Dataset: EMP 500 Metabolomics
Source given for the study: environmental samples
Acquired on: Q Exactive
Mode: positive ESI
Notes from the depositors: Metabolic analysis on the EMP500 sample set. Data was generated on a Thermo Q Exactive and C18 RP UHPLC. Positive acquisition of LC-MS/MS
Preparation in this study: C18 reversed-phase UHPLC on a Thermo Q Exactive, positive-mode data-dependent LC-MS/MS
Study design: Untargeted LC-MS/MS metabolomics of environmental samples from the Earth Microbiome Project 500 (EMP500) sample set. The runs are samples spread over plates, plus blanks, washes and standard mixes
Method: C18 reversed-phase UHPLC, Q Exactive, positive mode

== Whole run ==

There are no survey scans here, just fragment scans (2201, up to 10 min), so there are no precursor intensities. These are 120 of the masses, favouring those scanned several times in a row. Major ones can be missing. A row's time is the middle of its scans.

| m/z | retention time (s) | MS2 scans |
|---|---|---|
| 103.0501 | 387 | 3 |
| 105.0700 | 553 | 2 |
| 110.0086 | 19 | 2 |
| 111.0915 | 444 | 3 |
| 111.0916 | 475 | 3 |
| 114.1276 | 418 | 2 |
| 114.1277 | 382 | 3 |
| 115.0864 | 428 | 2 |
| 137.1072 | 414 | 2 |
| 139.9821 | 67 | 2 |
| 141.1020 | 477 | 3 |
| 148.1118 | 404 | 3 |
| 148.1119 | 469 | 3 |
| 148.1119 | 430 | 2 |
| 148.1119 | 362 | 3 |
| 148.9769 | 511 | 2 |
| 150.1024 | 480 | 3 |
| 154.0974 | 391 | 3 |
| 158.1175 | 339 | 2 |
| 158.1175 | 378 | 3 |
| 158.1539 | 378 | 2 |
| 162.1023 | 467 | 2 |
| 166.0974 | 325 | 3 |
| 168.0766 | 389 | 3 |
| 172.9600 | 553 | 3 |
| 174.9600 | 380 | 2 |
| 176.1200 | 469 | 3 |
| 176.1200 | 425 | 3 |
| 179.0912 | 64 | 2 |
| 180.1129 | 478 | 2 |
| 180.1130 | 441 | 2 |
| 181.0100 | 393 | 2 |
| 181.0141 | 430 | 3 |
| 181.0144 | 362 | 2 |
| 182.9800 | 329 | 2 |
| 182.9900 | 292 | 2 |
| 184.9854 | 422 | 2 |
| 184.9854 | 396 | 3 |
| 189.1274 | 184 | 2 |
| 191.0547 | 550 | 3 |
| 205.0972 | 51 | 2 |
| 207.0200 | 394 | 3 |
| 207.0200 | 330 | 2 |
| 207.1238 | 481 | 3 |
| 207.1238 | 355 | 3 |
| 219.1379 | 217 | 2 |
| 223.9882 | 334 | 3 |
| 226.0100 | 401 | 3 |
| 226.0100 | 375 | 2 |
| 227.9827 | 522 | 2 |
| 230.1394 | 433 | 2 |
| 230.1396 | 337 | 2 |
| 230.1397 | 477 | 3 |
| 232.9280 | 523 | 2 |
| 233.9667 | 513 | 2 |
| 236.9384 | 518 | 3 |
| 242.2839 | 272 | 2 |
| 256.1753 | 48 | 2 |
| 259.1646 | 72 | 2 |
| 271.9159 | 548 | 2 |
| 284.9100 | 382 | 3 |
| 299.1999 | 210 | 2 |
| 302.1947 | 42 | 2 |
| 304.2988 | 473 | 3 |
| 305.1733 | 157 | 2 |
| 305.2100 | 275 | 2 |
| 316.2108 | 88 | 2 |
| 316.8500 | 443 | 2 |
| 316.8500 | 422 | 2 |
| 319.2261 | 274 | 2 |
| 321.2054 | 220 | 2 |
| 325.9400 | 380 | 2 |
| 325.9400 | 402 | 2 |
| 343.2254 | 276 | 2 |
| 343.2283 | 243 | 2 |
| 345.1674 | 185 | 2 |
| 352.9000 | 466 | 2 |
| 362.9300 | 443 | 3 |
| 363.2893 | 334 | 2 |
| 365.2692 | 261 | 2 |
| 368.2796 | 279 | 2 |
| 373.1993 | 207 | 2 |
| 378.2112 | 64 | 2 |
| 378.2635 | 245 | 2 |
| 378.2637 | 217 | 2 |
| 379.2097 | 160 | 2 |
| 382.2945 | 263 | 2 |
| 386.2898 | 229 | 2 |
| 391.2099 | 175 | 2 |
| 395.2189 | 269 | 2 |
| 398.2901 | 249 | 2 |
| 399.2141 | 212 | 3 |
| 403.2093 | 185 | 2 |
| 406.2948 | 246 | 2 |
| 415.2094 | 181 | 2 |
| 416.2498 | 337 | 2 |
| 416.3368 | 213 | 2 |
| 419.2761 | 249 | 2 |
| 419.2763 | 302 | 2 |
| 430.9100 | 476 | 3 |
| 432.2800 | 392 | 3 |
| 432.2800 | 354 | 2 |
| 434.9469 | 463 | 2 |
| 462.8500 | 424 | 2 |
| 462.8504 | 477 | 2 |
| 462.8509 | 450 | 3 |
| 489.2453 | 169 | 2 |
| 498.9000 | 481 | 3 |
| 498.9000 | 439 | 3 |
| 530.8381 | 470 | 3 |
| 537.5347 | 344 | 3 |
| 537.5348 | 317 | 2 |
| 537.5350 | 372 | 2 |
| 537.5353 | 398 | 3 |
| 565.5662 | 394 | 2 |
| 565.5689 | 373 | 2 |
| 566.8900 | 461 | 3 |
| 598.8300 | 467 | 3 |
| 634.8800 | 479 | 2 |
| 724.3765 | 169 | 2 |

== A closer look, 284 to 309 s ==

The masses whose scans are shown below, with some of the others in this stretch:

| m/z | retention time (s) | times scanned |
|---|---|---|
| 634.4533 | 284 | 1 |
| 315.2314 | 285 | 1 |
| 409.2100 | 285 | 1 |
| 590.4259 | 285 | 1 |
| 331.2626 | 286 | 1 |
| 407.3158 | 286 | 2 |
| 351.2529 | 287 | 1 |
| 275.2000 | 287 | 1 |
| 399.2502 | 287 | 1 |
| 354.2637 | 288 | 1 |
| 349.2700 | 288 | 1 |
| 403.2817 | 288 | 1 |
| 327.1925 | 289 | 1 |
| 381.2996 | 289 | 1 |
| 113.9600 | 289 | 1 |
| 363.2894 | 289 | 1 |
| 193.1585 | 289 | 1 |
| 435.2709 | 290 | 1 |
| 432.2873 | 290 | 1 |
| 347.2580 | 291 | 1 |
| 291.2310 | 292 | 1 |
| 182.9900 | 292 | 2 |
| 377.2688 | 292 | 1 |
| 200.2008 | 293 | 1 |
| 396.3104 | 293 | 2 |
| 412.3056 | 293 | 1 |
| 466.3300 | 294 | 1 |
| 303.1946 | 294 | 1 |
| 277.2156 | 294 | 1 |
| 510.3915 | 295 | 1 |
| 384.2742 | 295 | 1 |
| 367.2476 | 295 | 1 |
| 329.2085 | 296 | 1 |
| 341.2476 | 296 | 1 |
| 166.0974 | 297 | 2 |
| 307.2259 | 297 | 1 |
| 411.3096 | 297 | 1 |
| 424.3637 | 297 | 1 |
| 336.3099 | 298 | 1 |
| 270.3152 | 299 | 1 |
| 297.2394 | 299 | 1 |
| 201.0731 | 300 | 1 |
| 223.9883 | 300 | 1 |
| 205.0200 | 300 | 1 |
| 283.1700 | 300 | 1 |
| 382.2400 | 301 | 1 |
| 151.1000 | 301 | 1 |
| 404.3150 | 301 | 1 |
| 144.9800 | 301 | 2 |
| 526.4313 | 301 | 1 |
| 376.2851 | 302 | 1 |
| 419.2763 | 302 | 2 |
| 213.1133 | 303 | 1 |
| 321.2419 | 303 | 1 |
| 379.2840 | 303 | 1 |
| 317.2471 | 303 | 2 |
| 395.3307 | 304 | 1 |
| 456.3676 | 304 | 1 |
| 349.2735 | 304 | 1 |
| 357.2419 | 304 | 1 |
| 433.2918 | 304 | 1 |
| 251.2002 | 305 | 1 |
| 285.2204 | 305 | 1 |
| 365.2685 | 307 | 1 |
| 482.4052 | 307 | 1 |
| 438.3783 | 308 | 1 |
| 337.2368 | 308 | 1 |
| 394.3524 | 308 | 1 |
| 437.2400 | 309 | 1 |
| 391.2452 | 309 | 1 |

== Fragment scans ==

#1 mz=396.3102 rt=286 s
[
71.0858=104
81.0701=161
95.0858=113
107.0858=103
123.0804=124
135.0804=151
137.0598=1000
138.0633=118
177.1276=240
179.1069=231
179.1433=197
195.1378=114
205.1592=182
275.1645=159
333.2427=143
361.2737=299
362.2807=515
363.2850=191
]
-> Likely formula C23H38O4 ([M+NH4]+, ion C23H42NO4+). Estimated probability 0.77.
Annotated peaks:
362.2807 C23H38O3+•
361.2737 C23H37O3+ (H2O + NH3 lost)
333.2427 C21H33O3+
205.1592 C14H21O+ (C9H21NO3 lost)
195.1378 C12H19O2+
179.1433 C12H19O+
179.1069 C11H15O2+
177.1276 C12H17O+
137.0598 C8H9O2+
135.0804 C9H11O+
123.0804 C8H11O+
107.0858 C8H11+
95.0858 C7H11+
81.0701 C6H9+
71.0858 C5H11+

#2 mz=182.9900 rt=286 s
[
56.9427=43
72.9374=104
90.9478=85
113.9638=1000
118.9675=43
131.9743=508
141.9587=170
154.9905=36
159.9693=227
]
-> Reads as inorganic or metal-containing ion. Estimated probability 0.80.

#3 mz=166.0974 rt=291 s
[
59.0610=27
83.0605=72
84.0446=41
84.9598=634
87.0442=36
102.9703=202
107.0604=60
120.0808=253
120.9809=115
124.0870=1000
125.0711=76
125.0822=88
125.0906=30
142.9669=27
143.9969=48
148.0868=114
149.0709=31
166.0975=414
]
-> Likely formula C8H11N3O ([M+H]+, ion C8H12N3O+).

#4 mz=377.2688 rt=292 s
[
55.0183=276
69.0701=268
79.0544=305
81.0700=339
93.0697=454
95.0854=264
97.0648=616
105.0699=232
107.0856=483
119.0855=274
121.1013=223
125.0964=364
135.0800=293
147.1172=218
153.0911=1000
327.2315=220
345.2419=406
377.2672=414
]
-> Likely formula C23H36O4 ([M+H]+, ion C23H37O4+). Estimated probability 0.82.
Annotated peaks:
377.2672 C23H37O4+ (precursor)
345.2419 C22H33O3+ (CH4O lost)
327.2315 C22H31O2+
153.0911 C9H13O2+
147.1172 C11H15+
135.0800 C9H11O+
125.0964 C8H13O+
121.1013 C9H13+
119.0855 C9H11+
107.0856 C8H11+
105.0699 C8H9+
97.0648 C6H9O+
95.0854 C7H11+
93.0697 C7H9+
81.0700 C6H9+
79.0544 C6H7+
69.0701 C5H9+
55.0183 C3H3O+

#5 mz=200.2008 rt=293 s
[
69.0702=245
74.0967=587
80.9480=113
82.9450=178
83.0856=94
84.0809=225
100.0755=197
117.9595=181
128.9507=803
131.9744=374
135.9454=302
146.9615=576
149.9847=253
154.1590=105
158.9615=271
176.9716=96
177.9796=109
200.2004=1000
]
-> Ion formula C12H26NO+; adduct and structure open. A better scan would help confirm this. Much of the strong signal is not assigned to this ion.

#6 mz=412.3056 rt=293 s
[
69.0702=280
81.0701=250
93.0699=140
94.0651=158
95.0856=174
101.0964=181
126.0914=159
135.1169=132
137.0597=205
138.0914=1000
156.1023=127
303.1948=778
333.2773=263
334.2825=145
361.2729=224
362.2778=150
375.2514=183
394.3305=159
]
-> Tentative composition C23H42NO5+. A better scan would help confirm this. Estimated probability 0.74.
Annotated peaks:
333.2773 C22H37O2+ (CH5NO3 lost)
156.1023 C8H14NO2+
138.0914 C8H12NO+
137.0597 C8H9O2+
135.1169 C10H15+
126.0914 C7H12NO+
101.0964 C6H13O+
95.0856 C7H11+
94.0651 C6H8N+
93.0699 C7H9+
81.0701 C6H9+
69.0702 C5H9+

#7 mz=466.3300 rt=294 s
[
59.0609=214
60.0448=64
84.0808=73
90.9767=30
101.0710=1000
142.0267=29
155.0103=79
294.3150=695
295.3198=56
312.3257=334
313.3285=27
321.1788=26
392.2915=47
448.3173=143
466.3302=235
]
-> Tentative composition C23H49NO6P+. A better scan would help confirm this.

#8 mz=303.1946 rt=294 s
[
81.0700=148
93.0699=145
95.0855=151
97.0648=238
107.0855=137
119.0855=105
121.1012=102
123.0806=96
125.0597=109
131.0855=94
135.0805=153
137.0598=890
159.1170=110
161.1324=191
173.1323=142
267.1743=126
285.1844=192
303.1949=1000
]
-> Ion formula C19H27O3+; adduct and structure open. Estimated probability 1.00.
Annotated peaks:
303.1949 C19H27O3+ (precursor)
285.1844 C19H25O2+ (H2O lost)
267.1743 C19H23O+ (2 H2O lost)
173.1323 C13H17+ (C6H10O3 lost)
161.1324 C12H17+ (C7H10O3 lost)
159.1170 C12H15+ (C7H12O3 lost)
137.0598 C8H9O2+ (C11H18O lost)
135.0805 C9H11O+ (C10H16O2 lost)
131.0855 C10H11+ (C9H16O3 lost)
125.0597 C7H9O2+ (C12H18O lost)
123.0806 C8H11O+ (C11H16O2 lost)
121.1012 C9H13+ (C10H14O3 lost)
119.0855 C9H11+ (C10H16O3 lost)
107.0855 C8H11+ (C11H16O3 lost)
97.0648 C6H9O+
95.0855 C7H11+
93.0699 C7H9+
81.0700 C6H9+

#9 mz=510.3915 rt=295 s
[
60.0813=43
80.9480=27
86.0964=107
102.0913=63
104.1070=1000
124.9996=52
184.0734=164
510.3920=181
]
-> Lipid LPC O-18:0 (C26H56NO6P, [M+H]+), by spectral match.
Annotated peaks:
510.3920 C26H57NO6P+ (precursor)
184.0734 C5H15NO4P+
124.9996 C2H6O4P+
104.1070 C5H14NO+
86.0964 C5H12N+
60.0813 C3H10N+

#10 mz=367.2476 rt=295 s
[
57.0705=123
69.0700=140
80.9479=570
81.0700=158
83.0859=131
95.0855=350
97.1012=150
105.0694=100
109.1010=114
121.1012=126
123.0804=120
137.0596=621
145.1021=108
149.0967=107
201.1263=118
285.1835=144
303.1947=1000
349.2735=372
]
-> Tentative composition C21H35O5+. Estimated probability 0.86.
Annotated peaks:
303.1947 C19H27O3+
149.0967 C10H13O+
145.1021 C11H13+
137.0596 C8H9O2+
123.0804 C8H11O+
121.1012 C9H13+
109.1010 C8H13+
105.0694 C8H9+
97.1012 C7H13+
95.0855 C7H11+
83.0859 C6H11+
81.0700 C6H9+
69.0700 C5H9+
57.0705 C4H9+
Possible structures for C21H34O5 [M+H]+ (probability):
0.10 Cortolone, CC12CCC(O)CC1CCC1C2C(=O)CC2(C)C1CCC2(O)C(O)CO
0.90 something else

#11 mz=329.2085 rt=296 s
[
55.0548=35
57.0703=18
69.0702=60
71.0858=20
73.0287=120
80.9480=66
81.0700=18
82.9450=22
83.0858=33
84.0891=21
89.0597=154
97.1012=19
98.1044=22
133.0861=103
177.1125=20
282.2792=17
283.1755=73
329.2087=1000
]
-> Tentative composition C19H30NaO3+. Estimated probability 0.58.
Annotated peaks:
329.2087 C19H30NaO3+ (precursor)
97.1012 C7H13+
83.0858 C6H11+
81.0700 C6H9+
73.0287 C3H5O2+
71.0858 C5H11+
69.0702 C5H9+
57.0703 C4H9+
55.0548 C4H7+

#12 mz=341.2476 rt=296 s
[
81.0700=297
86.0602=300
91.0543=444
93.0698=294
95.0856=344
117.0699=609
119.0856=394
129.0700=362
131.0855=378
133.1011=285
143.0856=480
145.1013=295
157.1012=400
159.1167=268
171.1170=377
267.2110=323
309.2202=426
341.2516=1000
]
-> Low-mass fragments fit 171.1170 C13H15+, 159.1167 C12H15+, 157.1012 C12H13+, 145.1013 C11H13+, 143.0856 C11H11+, 133.1011 C10H13+, 131.0855 C10H11+, 129.0700 C10H9+, 119.0856 C9H11+, 117.0699 C9H9+, 95.0856 C7H11+, 93.0698 C7H9+, 91.0543 C7H7+, 86.0602 C4H8NO+, 81.0700 C6H9+. Possible markers: 91.0543 (benzyl or tropylium).

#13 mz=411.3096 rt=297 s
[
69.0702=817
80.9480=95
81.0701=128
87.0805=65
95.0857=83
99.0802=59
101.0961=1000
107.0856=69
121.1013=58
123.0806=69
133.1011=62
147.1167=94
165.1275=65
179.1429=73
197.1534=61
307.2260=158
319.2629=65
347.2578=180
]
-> Tentative composition C24H43O5+. Estimated probability 0.89.
Annotated peaks:
347.2578 C22H35O3+
319.2629 C21H35O2+ (C3H8O3 lost)
307.2260 C19H31O3+ (C5H12O2 lost)
197.1534 C12H21O2+
179.1429 C12H19O+
165.1275 C11H17O+
147.1167 C11H15+
133.1011 C10H13+
123.0806 C8H11O+
121.1013 C9H13+
107.0856 C8H11+
101.0961 C6H13O+
99.0802 C6H11O+
95.0857 C7H11+
87.0805 C5H11O+
81.0701 C6H9+
69.0702 C5H9+

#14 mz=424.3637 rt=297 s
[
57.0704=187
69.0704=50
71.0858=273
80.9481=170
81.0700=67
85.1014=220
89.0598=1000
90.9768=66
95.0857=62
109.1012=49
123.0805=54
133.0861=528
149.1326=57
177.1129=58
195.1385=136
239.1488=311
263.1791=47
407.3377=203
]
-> Tentatively Laureth-5, CCCCCCCCCCCCOCCOCCOCCOCCOCCO or a related isomer (C22H46O6, [M+NH4]+). Estimated probability 0.67.
Annotated peaks:
407.3377 C22H47O6+ (NH3 lost)
239.1488 C10H23O6+ (C12H27N lost)
195.1385 C12H19O2+
149.1326 C11H17+
123.0805 C8H11O+
109.1012 C8H13+
95.0857 C7H11+
85.1014 C6H13+
81.0700 C6H9+
71.0858 C5H11+
69.0704 C5H9+
57.0704 C4H9+

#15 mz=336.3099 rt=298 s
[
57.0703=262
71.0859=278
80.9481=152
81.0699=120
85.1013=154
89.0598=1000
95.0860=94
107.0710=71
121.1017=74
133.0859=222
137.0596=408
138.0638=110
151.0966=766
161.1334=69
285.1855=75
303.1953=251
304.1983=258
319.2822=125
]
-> Likely Triethylene Glycol Monododecyl Ether, CCCCCCCCCCCCOCCOCCOCCO or a close isomer (C18H38O4, [M+NH4]+). Estimated probability 0.74.
Annotated peaks:
161.1334 C12H17+
151.0966 C6H15O4+ (C12H27N lost)
121.1017 C9H13+
107.0710 C4H11O3+
95.0860 C7H11+
85.1013 C6H13+
81.0699 C6H9+
71.0859 C5H11+
57.0703 C4H9+

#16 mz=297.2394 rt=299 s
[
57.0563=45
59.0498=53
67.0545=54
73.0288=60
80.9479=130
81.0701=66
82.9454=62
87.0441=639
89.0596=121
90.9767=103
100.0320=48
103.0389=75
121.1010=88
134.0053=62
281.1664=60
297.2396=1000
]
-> Likely 2-(2-dodecoxyethoxy)ethanol, CCCCCCCCCCCCOCCOCCO or a close isomer (C16H34O3, [M+Na]+). Another ion of the same compound would help confirm this. Estimated probability 0.73.
Annotated peaks:
297.2396 C16H34NaO3+ (precursor)
121.1010 C9H13+
87.0441 C4H7O2+
81.0701 C6H9+
73.0288 C3H5O2+
67.0545 C5H7+
59.0498 C3H7O+

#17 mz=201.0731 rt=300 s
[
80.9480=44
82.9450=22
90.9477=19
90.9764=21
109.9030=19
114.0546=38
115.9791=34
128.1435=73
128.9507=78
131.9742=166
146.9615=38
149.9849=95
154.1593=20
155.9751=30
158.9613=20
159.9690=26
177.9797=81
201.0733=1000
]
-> Reads as inorganic or metal-containing ion. Estimated probability 0.80.

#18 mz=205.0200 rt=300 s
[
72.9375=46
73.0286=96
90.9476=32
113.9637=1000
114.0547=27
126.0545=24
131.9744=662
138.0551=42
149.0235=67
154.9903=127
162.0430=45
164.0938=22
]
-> Reads as inorganic or metal-containing ion. Estimated probability 0.80.

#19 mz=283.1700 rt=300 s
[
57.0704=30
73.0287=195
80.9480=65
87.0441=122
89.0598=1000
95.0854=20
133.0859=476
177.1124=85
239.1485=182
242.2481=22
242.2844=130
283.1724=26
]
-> Low-mass fragments fit 133.0859 C6H13O3+, 89.0598 C4H9O2+, 87.0441 C4H7O2+, 73.0287 C3H5O2+. Possible markers: 133.0859 (polyethylene glycol unit), 89.0598 (polyethylene glycol unit).

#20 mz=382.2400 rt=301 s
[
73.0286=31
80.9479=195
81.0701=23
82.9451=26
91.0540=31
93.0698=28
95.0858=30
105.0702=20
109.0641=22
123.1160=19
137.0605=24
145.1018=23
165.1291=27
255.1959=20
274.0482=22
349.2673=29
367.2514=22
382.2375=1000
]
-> Low-mass fragments fit 145.1018 C11H13+, 137.0605 C8H9O2+, 105.0702 C8H9+, 95.0858 C7H11+, 93.0698 C7H9+, 91.0540 C7H7+, 81.0701 C6H9+, 73.0286 C3H5O2+. Possible markers: 91.0540 (benzyl or tropylium).

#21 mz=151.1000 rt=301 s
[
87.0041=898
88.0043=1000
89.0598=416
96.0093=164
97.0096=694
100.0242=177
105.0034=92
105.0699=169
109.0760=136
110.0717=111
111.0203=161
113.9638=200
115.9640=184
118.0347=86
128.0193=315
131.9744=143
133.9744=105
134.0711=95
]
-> Low-mass fragments fit 105.0699 C8H9+.

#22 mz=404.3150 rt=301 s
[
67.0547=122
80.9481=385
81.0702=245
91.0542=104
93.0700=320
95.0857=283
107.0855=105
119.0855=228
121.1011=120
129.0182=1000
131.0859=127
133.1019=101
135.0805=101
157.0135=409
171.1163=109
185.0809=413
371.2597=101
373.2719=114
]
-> Tentative composition C25H42NO3+.

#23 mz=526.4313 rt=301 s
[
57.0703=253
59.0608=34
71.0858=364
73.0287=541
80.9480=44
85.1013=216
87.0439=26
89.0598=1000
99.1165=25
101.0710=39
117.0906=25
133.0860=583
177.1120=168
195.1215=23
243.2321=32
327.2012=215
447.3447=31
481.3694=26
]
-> Tentatively CCCCCCCCCCCCCOCCOCCOCCOCCOCCOCCOCCO or a related isomer (C27H56O8, [M+NH4]+). Estimated probability 0.70.
Annotated peaks:
327.2012 C14H31O8+ (C13H29N lost)
85.1013 C6H13+
73.0287 C3H5O2+
71.0858 C5H11+
57.0703 C4H9+

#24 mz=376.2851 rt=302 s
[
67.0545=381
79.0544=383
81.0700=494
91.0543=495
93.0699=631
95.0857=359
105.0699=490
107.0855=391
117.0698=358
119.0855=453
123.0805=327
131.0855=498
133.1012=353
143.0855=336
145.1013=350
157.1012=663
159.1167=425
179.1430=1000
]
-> Ion formula C23H38NO3+; adduct and structure open. Estimated probability 0.99.
Annotated peaks:
179.1430 C12H19O+ (C11H19NO2 lost)
159.1167 C12H15+
157.1012 C12H13+
145.1013 C11H13+
143.0855 C11H11+
133.1012 C10H13+
131.0855 C10H11+
123.0805 C8H11O+
119.0855 C9H11+
117.0698 C9H9+
107.0855 C8H11+
105.0699 C8H9+
95.0857 C7H11+
93.0699 C7H9+
91.0543 C7H7+
81.0700 C6H9+
79.0544 C6H7+
67.0545 C5H7+

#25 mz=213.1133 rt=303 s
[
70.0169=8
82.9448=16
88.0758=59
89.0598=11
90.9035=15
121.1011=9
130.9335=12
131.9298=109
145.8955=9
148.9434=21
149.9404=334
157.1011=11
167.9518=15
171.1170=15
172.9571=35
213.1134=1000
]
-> Reads as inorganic or metal-containing ion. Estimated probability 0.80.

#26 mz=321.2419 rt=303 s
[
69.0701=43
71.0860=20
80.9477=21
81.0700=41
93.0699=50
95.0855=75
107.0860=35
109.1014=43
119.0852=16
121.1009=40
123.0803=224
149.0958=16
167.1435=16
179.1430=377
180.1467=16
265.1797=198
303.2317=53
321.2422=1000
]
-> A weak lead: FA 20:4;O, C20H32O3, [M+H]+. Estimated probability 0.52.
Annotated peaks:
321.2422 C20H33O3+ (precursor)
303.2317 C20H31O2+ (H2O lost)
265.1797 C16H25O3+ (C4H8 lost)
179.1430 C12H19O+ (C8H14O2 lost)
167.1435 C11H19O+ (C9H14O2 lost)
149.0958 C10H13O+ (C10H20O2 lost)
123.0803 C8H11O+ (C12H22O2 lost)
121.1009 C9H13+
119.0852 C9H11+
109.1014 C8H13+
107.0860 C8H11+
95.0855 C7H11+
93.0699 C7H9+
81.0700 C6H9+
71.0860 C5H11+
69.0701 C5H9+

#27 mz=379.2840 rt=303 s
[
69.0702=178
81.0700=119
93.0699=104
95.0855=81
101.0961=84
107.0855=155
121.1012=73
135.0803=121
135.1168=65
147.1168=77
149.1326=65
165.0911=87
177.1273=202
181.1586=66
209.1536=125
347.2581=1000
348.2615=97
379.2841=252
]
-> Likely formula C23H38O4 ([M+H]+, ion C23H39O4+). Estimated probability 0.84.
Annotated peaks:
379.2841 C23H39O4+ (precursor)
347.2581 C22H35O3+ (CH4O lost)
209.1536 C13H21O2+ (C10H18O2 lost)
181.1586 C12H21O+ (C11H18O3 lost)
177.1273 C12H17O+
165.0911 C10H13O2+
149.1326 C11H17+
147.1168 C11H15+
135.1168 C10H15+
135.0803 C9H11O+
121.1012 C9H13+
107.0855 C8H11+
101.0961 C6H13O+
95.0855 C7H11+
93.0699 C7H9+
81.0700 C6H9+
69.0702 C5H9+

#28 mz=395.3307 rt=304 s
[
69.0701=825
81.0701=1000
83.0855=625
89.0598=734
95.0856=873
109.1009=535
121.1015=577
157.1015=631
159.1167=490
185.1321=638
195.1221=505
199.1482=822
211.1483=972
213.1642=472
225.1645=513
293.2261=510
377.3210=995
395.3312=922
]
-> Ion formula C28H43O+; adduct and structure open. Estimated probability 0.99.
Annotated peaks:
395.3312 C28H43O+ (precursor)
377.3210 C28H41+ (H2O lost)
293.2261 C22H29+ (C6H14O lost)
225.1645 C17H21+ (C11H22O lost)
213.1642 C16H21+ (C12H22O lost)
211.1483 C16H19+ (C12H24O lost)
199.1482 C15H19+ (C13H24O lost)
185.1321 C14H17+
159.1167 C12H15+
157.1015 C12H13+
121.1015 C9H13+
109.1009 C8H13+
95.0856 C7H11+
83.0855 C6H11+
81.0701 C6H9+
69.0701 C5H9+
Possible structures for C28H42O [M+H]+ (probability):
0.10 CC(C)C(C)C=CC(C)C1CC=C2C3=C(CCC21C)C1(C)CCC(O)CC1=CC3
0.90 something else

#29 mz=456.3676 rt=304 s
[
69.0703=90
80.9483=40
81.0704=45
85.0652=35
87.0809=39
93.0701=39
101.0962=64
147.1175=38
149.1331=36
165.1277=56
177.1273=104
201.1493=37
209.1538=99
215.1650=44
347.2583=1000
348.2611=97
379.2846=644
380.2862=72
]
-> Tentative composition C26H50NO5+. This spectrum alone may not be enough to confirm it. Much of the strong signal is not assigned to this ion.

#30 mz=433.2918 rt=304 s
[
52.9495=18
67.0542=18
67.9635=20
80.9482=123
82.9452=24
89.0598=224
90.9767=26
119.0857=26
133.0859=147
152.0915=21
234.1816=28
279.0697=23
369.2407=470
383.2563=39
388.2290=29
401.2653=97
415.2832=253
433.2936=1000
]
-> Likely formula C24H42O5 ([M+Na]+, ion C24H42NaO5+). Estimated probability 0.77.
Annotated peaks:
433.2936 C24H42NaO5+ (precursor)
415.2832 C24H40NaO4+ (H2O lost)
401.2653 C23H38NaO4+ (CH4O lost)
119.0857 C9H11+

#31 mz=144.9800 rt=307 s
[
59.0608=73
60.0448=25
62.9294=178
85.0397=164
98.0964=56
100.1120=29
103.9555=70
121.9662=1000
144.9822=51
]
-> Reads as inorganic or metal-containing ion. A better scan would help confirm this. Estimated probability 0.78.

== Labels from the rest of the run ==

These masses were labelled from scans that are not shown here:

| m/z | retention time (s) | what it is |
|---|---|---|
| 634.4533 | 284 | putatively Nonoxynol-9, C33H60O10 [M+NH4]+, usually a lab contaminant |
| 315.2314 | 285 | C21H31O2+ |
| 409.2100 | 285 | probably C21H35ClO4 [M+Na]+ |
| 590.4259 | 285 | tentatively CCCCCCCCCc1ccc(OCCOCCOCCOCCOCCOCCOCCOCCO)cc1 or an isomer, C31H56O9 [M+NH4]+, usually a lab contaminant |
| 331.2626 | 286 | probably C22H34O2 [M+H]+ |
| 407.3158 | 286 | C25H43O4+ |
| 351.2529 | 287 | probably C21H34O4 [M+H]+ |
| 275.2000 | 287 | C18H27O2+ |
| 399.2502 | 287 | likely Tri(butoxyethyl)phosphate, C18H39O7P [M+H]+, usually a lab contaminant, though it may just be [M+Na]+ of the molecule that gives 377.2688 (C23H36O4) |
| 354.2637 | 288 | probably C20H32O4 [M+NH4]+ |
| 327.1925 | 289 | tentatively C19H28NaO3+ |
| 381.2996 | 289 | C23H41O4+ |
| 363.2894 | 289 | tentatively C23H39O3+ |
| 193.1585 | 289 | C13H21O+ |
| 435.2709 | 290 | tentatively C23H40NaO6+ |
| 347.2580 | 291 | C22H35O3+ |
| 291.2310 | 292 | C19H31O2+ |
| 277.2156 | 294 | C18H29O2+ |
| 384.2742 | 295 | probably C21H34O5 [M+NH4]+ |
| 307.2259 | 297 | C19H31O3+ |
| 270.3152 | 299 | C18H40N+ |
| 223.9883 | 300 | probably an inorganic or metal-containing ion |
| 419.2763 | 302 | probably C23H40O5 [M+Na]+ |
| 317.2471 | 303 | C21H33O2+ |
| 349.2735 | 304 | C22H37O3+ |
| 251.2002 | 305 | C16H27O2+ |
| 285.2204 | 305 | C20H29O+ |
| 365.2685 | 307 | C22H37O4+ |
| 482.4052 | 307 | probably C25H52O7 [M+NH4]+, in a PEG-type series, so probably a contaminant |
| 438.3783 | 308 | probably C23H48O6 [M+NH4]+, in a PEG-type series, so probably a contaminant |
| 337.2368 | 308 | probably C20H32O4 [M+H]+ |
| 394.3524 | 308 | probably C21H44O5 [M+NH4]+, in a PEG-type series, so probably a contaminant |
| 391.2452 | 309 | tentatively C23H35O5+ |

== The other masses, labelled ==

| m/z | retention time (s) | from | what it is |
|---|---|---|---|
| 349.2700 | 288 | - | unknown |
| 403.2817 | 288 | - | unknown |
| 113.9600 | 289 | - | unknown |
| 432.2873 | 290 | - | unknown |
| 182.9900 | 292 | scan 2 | probably an inorganic or metal-containing ion |
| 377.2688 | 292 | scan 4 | probably C23H36O4 [M+H]+ |
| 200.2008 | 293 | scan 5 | probably C12H26NO+ (the spectrum may be mixed) |
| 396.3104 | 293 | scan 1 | probably C23H38O4 [M+NH4]+ |
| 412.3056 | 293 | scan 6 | tentatively C23H42NO5+ |
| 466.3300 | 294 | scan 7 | tentatively C23H49NO6P+ |
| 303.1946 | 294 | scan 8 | C19H27O3+ |
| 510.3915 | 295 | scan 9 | putatively LPC O-18:0, C26H56NO6P [M+H]+ |
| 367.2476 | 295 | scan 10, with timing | probably [M+H]+ of the molecule that gives 384.2742 (C21H34O5) |
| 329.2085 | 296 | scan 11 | tentatively C19H30NaO3+ |
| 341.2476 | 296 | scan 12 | unknown |
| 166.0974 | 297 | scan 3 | probably C8H11N3O [M+H]+ |
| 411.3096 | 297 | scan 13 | tentatively C24H43O5+ |
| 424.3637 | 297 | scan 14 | tentatively Laureth-5 or an isomer, C22H46O6 [M+NH4]+, usually a lab contaminant |
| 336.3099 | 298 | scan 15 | likely Triethylene Glycol Monododecyl Ether or an isomer, C18H38O4 [M+NH4]+, usually a lab contaminant |
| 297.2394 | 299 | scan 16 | likely 2-(2-dodecoxyethoxy)ethanol or an isomer, C16H34O3 [M+Na]+, usually a lab contaminant |
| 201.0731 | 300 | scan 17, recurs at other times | probably an inorganic or metal-containing ion (perhaps background, or a peak's tail) |
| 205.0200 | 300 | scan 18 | probably an inorganic or metal-containing ion |
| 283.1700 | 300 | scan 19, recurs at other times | unknown (perhaps background, or a peak's tail) |
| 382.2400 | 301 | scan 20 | unknown |
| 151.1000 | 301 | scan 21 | unknown |
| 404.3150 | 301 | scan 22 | tentatively C25H42NO3+ |
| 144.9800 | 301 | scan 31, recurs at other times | probably an inorganic or metal-containing ion (perhaps background, or a peak's tail) |
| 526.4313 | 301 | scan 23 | tentatively CCCCCCCCCCCCCOCCOCCOCCOCCOCCOCCOCCO or an isomer, C27H56O8 [M+NH4]+, usually a lab contaminant |
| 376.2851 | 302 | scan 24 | C23H38NO3+ |
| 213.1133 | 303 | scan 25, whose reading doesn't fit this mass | unknown |
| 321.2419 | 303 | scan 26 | tentatively FA 20:4;O, C20H32O3 [M+H]+ |
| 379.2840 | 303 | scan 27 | probably C23H38O4 [M+H]+ |
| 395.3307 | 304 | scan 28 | C28H43O+ |
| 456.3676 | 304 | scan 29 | tentatively C26H50NO5+ (the spectrum may be mixed) |
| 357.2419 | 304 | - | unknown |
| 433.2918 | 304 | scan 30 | probably C24H42O5 [M+Na]+ |
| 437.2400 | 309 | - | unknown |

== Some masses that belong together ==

- At 295 s, 2 masses probably come from one molecule, C21H34O5: 384.2742 [M+NH4]+ and 367.2476 [M+H]+.